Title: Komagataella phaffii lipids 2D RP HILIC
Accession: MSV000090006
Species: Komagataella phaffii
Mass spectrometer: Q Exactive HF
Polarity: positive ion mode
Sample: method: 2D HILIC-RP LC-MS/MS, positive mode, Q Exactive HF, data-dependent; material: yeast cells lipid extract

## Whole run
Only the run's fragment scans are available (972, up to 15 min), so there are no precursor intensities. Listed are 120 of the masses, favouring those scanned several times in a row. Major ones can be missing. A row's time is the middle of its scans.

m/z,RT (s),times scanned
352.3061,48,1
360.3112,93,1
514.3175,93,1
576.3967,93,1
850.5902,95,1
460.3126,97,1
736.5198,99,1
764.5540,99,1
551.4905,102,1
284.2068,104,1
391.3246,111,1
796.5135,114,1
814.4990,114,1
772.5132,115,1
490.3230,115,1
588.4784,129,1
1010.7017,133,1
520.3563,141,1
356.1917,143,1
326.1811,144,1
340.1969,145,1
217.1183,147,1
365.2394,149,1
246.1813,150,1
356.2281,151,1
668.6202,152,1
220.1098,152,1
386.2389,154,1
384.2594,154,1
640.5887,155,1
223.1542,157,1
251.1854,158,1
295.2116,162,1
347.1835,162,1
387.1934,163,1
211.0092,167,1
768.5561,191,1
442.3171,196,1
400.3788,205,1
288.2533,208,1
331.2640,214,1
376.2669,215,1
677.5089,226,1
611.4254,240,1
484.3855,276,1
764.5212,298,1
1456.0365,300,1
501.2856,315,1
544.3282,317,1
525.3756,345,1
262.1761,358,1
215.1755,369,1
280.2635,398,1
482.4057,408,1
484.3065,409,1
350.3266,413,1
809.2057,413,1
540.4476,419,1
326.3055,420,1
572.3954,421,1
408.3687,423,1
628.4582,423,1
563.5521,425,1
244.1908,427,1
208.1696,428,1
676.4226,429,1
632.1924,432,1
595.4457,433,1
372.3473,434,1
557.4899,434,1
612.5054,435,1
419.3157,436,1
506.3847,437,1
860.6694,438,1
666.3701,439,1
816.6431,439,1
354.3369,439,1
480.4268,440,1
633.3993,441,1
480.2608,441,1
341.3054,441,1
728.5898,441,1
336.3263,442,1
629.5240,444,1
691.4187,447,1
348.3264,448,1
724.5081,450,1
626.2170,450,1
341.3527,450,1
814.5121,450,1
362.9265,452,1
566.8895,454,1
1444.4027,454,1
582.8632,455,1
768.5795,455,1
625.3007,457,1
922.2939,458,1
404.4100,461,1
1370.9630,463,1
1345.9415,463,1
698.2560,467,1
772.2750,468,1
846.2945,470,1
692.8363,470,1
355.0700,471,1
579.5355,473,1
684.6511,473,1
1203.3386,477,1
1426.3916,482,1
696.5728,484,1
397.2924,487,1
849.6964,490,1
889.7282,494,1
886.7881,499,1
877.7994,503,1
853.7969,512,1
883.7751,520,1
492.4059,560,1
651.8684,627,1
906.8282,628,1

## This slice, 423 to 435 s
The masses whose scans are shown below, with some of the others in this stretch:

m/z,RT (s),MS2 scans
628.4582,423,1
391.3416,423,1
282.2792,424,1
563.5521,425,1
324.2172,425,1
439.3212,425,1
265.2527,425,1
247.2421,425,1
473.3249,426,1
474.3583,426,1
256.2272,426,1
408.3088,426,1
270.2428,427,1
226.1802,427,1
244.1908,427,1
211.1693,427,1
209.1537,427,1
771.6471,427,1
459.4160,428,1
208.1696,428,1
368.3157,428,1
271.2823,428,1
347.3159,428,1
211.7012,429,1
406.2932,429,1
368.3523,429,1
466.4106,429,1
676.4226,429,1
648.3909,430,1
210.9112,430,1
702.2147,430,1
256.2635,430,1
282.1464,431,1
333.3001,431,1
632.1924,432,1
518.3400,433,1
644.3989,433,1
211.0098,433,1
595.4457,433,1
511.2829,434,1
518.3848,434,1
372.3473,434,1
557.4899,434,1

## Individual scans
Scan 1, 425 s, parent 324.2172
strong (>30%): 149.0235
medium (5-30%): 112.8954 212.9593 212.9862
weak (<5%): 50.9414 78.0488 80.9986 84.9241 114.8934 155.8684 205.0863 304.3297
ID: The ion is C18H30NO4+. Confidence 0.97. Likely class: Benzene and substituted derivatives. This scan alone may not settle the call.
Fragment ions: 149.0235: C8H5O3+

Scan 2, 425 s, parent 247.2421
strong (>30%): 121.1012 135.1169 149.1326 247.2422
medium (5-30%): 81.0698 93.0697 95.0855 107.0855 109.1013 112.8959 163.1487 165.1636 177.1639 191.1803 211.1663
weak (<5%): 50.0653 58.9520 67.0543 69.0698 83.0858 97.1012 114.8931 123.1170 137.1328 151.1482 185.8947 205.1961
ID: The ion is C18H31+. May be an in-source fragment. Confidence 1.00.
Fragment ions: 247.2422: C18H31+ precursor; 205.1961: C15H25+; 191.1803: C14H23+; 177.1639: C13H21+; 165.1636: C12H21+; 163.1487: C12H19+; 151.1482: C11H19+; 149.1326: C11H17+; 137.1328: C10H17+; 135.1169: C10H15+; 123.1170: C9H15+; 121.1012: C9H13+; 109.1013: C8H13+; 107.0855: C8H11+; 97.1012: C7H13+; 95.0855: C7H11+; 93.0697: C7H9+; 83.0858: C6H11+; 81.0698: C6H9+; 69.0698: C5H9+; 67.0543: C5H7+

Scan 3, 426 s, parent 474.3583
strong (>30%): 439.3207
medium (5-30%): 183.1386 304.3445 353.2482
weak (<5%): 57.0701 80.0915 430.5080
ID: C29H48NO4+; most likely C29H44O4 as [M+NH4]+. No structure assigned. Confidence 0.94.
Fragment ions: 439.3207: C29H43O3+; 183.1386: C11H19O2+; 57.0701: C4H9+

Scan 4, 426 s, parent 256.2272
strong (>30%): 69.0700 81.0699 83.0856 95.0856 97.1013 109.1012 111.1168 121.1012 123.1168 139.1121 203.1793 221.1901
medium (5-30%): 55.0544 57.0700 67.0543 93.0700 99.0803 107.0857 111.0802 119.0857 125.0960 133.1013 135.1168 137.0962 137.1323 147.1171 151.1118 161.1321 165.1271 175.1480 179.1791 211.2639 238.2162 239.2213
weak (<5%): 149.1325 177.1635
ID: The ion is C15H30NO2+. Confidence 0.99.
Fragment ions: 238.2162: C15H28NO+; 221.1901: C15H25O+; 203.1793: C15H23+; 179.1791: C13H23+; 177.1635: C13H21+; 175.1480: C13H19+; 161.1321: C12H17+; 139.1121: C9H15O+; 137.1323: C10H17+; 137.0962: C9H13O+; 135.1168: C10H15+; 133.1013: C10H13+; 125.0960: C8H13O+; 123.1168: C9H15+; 121.1012: C9H13+; 119.0857: C9H11+; 111.1168: C8H15+; 111.0802: C7H11O+; 109.1012: C8H13+; 107.0857: C8H11+; 99.0803: C6H11O+; 97.1013: C7H13+; 95.0856: C7H11+; 93.0700: C7H9+; 83.0856: C6H11+; 81.0699: C6H9+; 69.0700: C5H9+; 67.0543: C5H7+; 57.0700: C4H9+; 55.0544: C4H7+

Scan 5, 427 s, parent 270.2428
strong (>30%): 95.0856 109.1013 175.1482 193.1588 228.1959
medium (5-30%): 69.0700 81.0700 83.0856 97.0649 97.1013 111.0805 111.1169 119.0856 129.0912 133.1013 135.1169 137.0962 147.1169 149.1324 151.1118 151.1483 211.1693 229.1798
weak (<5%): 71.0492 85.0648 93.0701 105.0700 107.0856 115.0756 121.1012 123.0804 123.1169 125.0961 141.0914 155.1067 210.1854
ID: The ion is C16H32NO2+. Confidence 0.90.
Fragment ions: 228.1959: C13H26NO2+; 211.1693: C13H23O2+; 193.1588: C13H21O+; 175.1482: C13H19+; 155.1067: C9H15O2+; 151.1483: C11H19+; 147.1169: C11H15+; 137.0962: C9H13O+; 135.1169: C10H15+; 133.1013: C10H13+; 129.0912: C7H13O2+; 123.0804: C8H11O+; 121.1012: C9H13+; 119.0856: C9H11+; 115.0756: C6H11O2+; 111.1169: C8H15+; 111.0805: C7H11O+; 109.1013: C8H13+; 97.1013: C7H13+; 97.0649: C6H9O+; 95.0856: C7H11+; 93.0701: C7H9+; 83.0856: C6H11+; 81.0700: C6H9+; 71.0492: C4H7O+; 69.0700: C5H9+

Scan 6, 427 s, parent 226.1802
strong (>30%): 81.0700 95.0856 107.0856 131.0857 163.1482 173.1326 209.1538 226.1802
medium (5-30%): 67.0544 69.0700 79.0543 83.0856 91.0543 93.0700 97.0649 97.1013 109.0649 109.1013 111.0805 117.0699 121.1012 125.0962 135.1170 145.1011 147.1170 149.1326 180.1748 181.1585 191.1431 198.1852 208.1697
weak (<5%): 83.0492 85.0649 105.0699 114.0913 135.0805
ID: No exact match. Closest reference: Brassylic acid, O=C(O)CCCCCCCCCCCC(=O)O ([M+H-H2O]+ 227.1642), shifted by -0.9840 (+HN -O). Ion formula C13H24NO2+. Most simply O replaced by NH (such as acid to amide), position undetermined. Treat the relationship as a lead only.
Fragment ions: 226.1802: C13H24NO2+ precursor; 209.1538: C13H21O2+; 208.1697: C13H22NO+; 191.1431: C13H19O+; 181.1585: C12H21O+; 180.1748: C12H22N+; 173.1326: C13H17+; 163.1482: C12H19+; 149.1326: C11H17+; 147.1170: C11H15+; 145.1011: C11H13+; 135.1170: C10H15+; 131.0857: C10H11+; 125.0962: C8H13O+; 121.1012: C9H13+; 117.0699: C9H9+; 114.0913: C6H12NO+; 111.0805: C7H11O+; 109.1013: C8H13+; 107.0856: C8H11+; 105.0699: C8H9+; 97.1013: C7H13+; 97.0649: C6H9O+; 95.0856: C7H11+; 93.0700: C7H9+; 91.0543: C7H7+; 85.0649: C5H9O+; 83.0856: C6H11+; 83.0492: C5H7O+; 81.0700: C6H9+; 79.0543: C6H7+

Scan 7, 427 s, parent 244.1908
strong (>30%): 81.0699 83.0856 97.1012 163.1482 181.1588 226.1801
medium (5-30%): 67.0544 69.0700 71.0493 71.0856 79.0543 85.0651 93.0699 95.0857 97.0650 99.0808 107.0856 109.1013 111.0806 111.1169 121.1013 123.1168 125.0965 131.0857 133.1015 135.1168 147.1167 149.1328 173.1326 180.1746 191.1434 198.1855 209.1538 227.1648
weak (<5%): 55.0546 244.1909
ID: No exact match. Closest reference: Brassylic acid, O=C(O)CCCCCCCCCCCC(=O)O ([M+H]+ 245.1747), shifted by -0.9840 (+HN -O). So [M+H]+ of C13H25NO3. Suggests O replaced by NH (such as acid to amide). Treat the relationship as a lead only.
Fragment ions: 244.1909: C13H26NO3+ precursor; 227.1648: C13H23O3+; 226.1801: C13H24NO2+; 209.1538: C13H21O2+; 198.1855: C12H24NO+; 191.1434: C13H19O+; 181.1588: C12H21O+; 180.1746: C12H22N+; 173.1326: C13H17+; 163.1482: C12H19+; 149.1328: C11H17+; 147.1167: C11H15+; 135.1168: C10H15+; 131.0857: C10H11+; 125.0965: C8H13O+; 123.1168: C9H15+; 121.1013: C9H13+; 111.0806: C7H11O+; 109.1013: C8H13+; 107.0856: C8H11+; 97.1012: C7H13+; 97.0650: C6H9O+; 95.0857: C7H11+; 93.0699: C7H9+; 85.0651: C5H9O+; 83.0856: C6H11+; 81.0699: C6H9+; 79.0543: C6H7+; 71.0856: C5H11+; 71.0493: C4H7O+; 69.0700: C5H9+; 67.0544: C5H7+; 55.0546: C4H7+

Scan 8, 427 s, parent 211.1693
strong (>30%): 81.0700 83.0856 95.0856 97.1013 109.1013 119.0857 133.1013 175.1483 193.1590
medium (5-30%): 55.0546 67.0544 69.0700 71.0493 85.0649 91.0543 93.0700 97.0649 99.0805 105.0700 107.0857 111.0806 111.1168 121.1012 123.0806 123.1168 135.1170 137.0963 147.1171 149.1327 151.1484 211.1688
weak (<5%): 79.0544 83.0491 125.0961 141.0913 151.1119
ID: The ion is C13H23O2+. Confidence 1.00.
Fragment ions: 211.1688: C13H23O2+ precursor; 193.1590: C13H21O+; 175.1483: C13H19+; 151.1484: C11H19+; 151.1119: C10H15O+; 149.1327: C11H17+; 147.1171: C11H15+; 137.0963: C9H13O+; 135.1170: C10H15+; 133.1013: C10H13+; 123.1168: C9H15+; 123.0806: C8H11O+; 121.1012: C9H13+; 111.1168: C8H15+; 111.0806: C7H11O+; 109.1013: C8H13+; 107.0857: C8H11+; 105.0700: C8H9+; 99.0805: C6H11O+; 97.1013: C7H13+; 97.0649: C6H9O+; 95.0856: C7H11+; 93.0700: C7H9+; 91.0543: C7H7+; 85.0649: C5H9O+; 83.0856: C6H11+; 83.0491: C5H7O+; 81.0700: C6H9+; 79.0544: C6H7+; 71.0493: C4H7O+; 69.0700: C5H9+; 67.0544: C5H7+; 55.0546: C4H7+

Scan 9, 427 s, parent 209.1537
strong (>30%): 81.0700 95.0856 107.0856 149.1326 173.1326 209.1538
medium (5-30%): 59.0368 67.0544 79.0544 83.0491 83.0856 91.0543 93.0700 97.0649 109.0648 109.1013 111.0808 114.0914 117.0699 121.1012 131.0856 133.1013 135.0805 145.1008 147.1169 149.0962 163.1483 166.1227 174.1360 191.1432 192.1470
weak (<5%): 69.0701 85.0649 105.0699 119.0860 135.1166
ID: The ion is C13H21O2+. Confidence 1.00.
Fragment ions: 209.1538: C13H21O2+ precursor; 191.1432: C13H19O+; 173.1326: C13H17+; 163.1483: C12H19+; 149.1326: C11H17+; 149.0962: C10H13O+; 147.1169: C11H15+; 145.1008: C11H13+; 135.1166: C10H15+; 135.0805: C9H11O+; 133.1013: C10H13+; 131.0856: C10H11+; 121.1012: C9H13+; 119.0860: C9H11+; 111.0808: C7H11O+; 109.1013: C8H13+; 109.0648: C7H9O+; 107.0856: C8H11+; 105.0699: C8H9+; 97.0649: C6H9O+; 95.0856: C7H11+; 93.0700: C7H9+; 91.0543: C7H7+; 85.0649: C5H9O+; 83.0856: C6H11+; 83.0491: C5H7O+; 81.0700: C6H9+; 79.0544: C6H7+; 69.0701: C5H9+; 67.0544: C5H7+

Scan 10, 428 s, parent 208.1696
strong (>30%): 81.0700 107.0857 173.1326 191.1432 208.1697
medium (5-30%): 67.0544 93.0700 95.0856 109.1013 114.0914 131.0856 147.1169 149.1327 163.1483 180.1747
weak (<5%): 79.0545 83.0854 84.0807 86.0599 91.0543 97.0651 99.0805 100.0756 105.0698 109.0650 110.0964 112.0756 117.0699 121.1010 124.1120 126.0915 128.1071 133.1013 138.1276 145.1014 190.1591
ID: Appears at about the same time as scan 7, and together they fit one molecule, C13H25NO3, as [M+H]+ there and [M+H-2H2O]+ here. The ion is then C13H22NO+.
Fragment ions: 208.1697: C13H22NO+ precursor; 191.1432: C13H19O+; 180.1747: C12H22N+; 173.1326: C13H17+; 163.1483: C12H19+; 149.1327: C11H17+; 147.1169: C11H15+; 131.0856: C10H11+; 128.1071: C7H14NO+; 121.1010: C9H13+; 114.0914: C6H12NO+; 109.1013: C8H13+; 107.0857: C8H11+; 97.0651: C6H9O+; 95.0856: C7H11+; 93.0700: C7H9+; 81.0700: C6H9+; 79.0545: C6H7+; 67.0544: C5H7+

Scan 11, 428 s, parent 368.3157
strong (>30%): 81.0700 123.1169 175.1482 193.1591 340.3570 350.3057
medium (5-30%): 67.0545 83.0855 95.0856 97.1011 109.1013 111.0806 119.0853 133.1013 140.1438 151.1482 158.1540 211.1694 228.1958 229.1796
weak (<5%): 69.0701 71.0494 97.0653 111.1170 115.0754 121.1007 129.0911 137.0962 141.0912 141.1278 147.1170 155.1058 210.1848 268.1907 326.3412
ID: The ion is C22H42NO3+. Confidence 0.98.
Fragment ions: 350.3057: C22H40NO2+; 229.1796: C13H25O3+; 228.1958: C13H26NO2+; 211.1694: C13H23O2+; 193.1591: C13H21O+; 175.1482: C13H19+; 158.1540: C9H20NO+; 151.1482: C11H19+; 141.1278: C9H17O+; 140.1438: C9H18N+; 133.1013: C10H13+; 123.1169: C9H15+; 119.0853: C9H11+; 111.0806: C7H11O+; 109.1013: C8H13+; 97.1011: C7H13+; 95.0856: C7H11+; 83.0855: C6H11+; 81.0700: C6H9+; 67.0545: C5H7+

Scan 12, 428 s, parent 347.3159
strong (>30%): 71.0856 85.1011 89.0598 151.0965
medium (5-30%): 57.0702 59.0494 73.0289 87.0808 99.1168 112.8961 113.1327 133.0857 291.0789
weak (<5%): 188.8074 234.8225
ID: [M+H]+ of C20H42O4; a weak lead is 2-[2-(2-tetradecoxyethoxy)ethoxy]ethanol, CCCCCCCCCCCCCCOCCOCCOCCO or something close to it. Confidence 0.52.
Possible structures for C20H42O4 [M+H]+ (probability): 2-[2-(2-tetradecoxyethoxy)ethoxy]ethanol, CCCCCCCCCCCCCCOCCOCCOCCO 0.40; none of these 0.60
Fragment ions: 151.0965: C6H15O4+; 113.1327: C8H17+; 99.1168: C7H15+; 87.0808: C5H11O+; 85.1011: C6H13+; 73.0289: C3H5O2+; 71.0856: C5H11+; 59.0494: C3H7O+; 57.0702: C4H9+

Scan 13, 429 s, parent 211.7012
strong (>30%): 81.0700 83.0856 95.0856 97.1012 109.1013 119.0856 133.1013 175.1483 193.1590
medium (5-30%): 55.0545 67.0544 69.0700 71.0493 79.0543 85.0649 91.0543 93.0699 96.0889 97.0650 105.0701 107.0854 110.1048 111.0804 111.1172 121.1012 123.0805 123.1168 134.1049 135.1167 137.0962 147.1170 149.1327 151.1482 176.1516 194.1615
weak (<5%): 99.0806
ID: Formula: undetermined. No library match.

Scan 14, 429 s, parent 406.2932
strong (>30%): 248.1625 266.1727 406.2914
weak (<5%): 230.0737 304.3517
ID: The ion is C22H41NNaO4+. Confidence 0.96.
Fragment ions: 406.2914: C22H41NNaO4+ precursor; 266.1727: C13H25NNaO3+; 248.1625: C13H23NNaO2+

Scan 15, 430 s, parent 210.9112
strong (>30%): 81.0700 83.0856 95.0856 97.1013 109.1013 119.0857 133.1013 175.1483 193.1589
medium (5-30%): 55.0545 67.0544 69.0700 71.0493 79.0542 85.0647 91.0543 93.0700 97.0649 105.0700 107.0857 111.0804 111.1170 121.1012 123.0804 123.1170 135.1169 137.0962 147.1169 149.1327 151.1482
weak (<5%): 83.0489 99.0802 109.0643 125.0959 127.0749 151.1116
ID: Formula: undetermined. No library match.

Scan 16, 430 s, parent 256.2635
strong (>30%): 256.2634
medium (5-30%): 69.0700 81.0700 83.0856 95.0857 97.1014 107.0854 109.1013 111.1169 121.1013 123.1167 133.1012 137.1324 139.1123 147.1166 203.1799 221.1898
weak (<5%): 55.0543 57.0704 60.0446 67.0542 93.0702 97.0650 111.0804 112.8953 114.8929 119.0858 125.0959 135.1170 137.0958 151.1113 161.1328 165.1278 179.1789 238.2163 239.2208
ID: The ion is C16H34NO+. Confidence 1.00.
Fragment ions: 256.2634: C16H34NO+ precursor; 179.1789: C13H23+; 139.1123: C9H15O+; 137.1324: C10H17+; 135.1170: C10H15+; 125.0959: C8H13O+; 123.1167: C9H15+; 121.1013: C9H13+; 111.1169: C8H15+; 111.0804: C7H11O+; 109.1013: C8H13+; 107.0854: C8H11+; 97.1014: C7H13+; 97.0650: C6H9O+; 95.0857: C7H11+; 93.0702: C7H9+; 83.0856: C6H11+; 81.0700: C6H9+; 69.0700: C5H9+; 67.0542: C5H7+; 60.0446: C2H6NO+; 57.0704: C4H9+; 55.0543: C4H7+

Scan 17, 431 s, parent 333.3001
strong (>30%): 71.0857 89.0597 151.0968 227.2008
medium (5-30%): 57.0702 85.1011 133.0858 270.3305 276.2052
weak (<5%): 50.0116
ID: C19H41O4+; most likely C19H40O4 as [M+H]+. No structure assigned. Confidence 0.94. Likely class: Organooxygen compounds.
Possible structures for C19H40O4 [M+H]+ (probability): 2-[2-(2-tridecoxyethoxy)ethoxy]ethanol, CCCCCCCCCCCCCOCCOCCOCCO 0.48; 2-[2-[2-(11-methyldodecoxy)ethoxy]ethoxy]ethanol, CC(C)CCCCCCCCCCOCCOCCOCCO 0.04; none of these 0.48
Fragment ions: 151.0968: C6H15O4+; 85.1011: C6H13+; 71.0857: C5H11+; 57.0702: C4H9+

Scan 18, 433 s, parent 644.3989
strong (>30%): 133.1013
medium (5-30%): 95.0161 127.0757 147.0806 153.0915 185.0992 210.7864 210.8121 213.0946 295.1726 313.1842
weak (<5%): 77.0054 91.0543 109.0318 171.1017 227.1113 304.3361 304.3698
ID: Fragments with one fitting formula: 133.1013 C10H13+, 127.0757 C7H11O2+. Formula: undetermined. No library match.

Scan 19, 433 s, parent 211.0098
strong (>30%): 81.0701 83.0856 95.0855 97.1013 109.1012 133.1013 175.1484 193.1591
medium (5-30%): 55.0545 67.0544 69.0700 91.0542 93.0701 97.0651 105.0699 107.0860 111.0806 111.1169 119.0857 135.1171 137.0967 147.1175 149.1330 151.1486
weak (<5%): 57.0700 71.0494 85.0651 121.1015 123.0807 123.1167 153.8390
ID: Formula: undetermined. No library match.

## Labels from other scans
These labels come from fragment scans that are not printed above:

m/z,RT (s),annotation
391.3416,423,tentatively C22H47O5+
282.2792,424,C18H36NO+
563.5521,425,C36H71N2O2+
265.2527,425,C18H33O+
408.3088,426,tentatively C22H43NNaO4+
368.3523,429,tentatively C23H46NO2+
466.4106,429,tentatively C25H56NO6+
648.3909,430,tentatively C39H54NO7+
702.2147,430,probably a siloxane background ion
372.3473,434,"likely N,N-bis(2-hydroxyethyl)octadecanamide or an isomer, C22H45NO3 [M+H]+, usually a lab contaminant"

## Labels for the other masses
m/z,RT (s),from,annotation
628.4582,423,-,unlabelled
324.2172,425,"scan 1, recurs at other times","probably C18H30NO4+ (perhaps background, or a peak's tail)"
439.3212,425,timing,probably [M+H-H2O]+ of the molecule that gives 474.3583 (C29H44O4)
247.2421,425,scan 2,C18H31+
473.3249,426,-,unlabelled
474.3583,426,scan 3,probably C29H44O4 [M+NH4]+
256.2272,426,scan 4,C15H30NO2+
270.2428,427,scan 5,C16H32NO2+
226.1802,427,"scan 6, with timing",probably [M+H-H2O]+ of the molecule that gives 244.1908 (C13H25NO3)
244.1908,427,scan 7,probably C13H25NO3 [M+H]+
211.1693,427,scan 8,C13H23O2+
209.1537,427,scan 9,C13H21O2+
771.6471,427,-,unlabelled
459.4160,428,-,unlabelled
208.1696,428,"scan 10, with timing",probably [M+H-2H2O]+ of the molecule that gives 244.1908 (C13H25NO3)
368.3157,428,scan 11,C22H42NO3+
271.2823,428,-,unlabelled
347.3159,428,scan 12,"tentatively 2-[2-(2-tetradecoxyethoxy)ethoxy]ethanol or an isomer, C20H42O4 [M+H]+, usually a lab contaminant"
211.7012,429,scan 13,unlabelled
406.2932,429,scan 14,C22H41NNaO4+
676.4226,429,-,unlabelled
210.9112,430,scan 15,unlabelled
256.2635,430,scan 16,C16H34NO+
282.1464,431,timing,probably [M+K]+ of the molecule that gives 244.1908 (C13H25NO3)
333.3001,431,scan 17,probably C19H40O4 [M+H]+
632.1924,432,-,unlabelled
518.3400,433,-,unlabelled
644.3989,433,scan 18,unlabelled
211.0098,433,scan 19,unlabelled
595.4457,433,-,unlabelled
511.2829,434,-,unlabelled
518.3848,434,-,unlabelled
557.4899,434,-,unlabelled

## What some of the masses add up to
- At 426 s, 2 masses probably come from one molecule, C29H44O4: 474.3583 [M+NH4]+ and 439.3212 [M+H-H2O]+.
- At 427 s, 4 masses probably come from one molecule, C13H25NO3: 244.1908 [M+H]+, 282.1464 [M+K]+, 226.1802 [M+H-H2O]+ and 208.1696 [M+H-2H2O]+.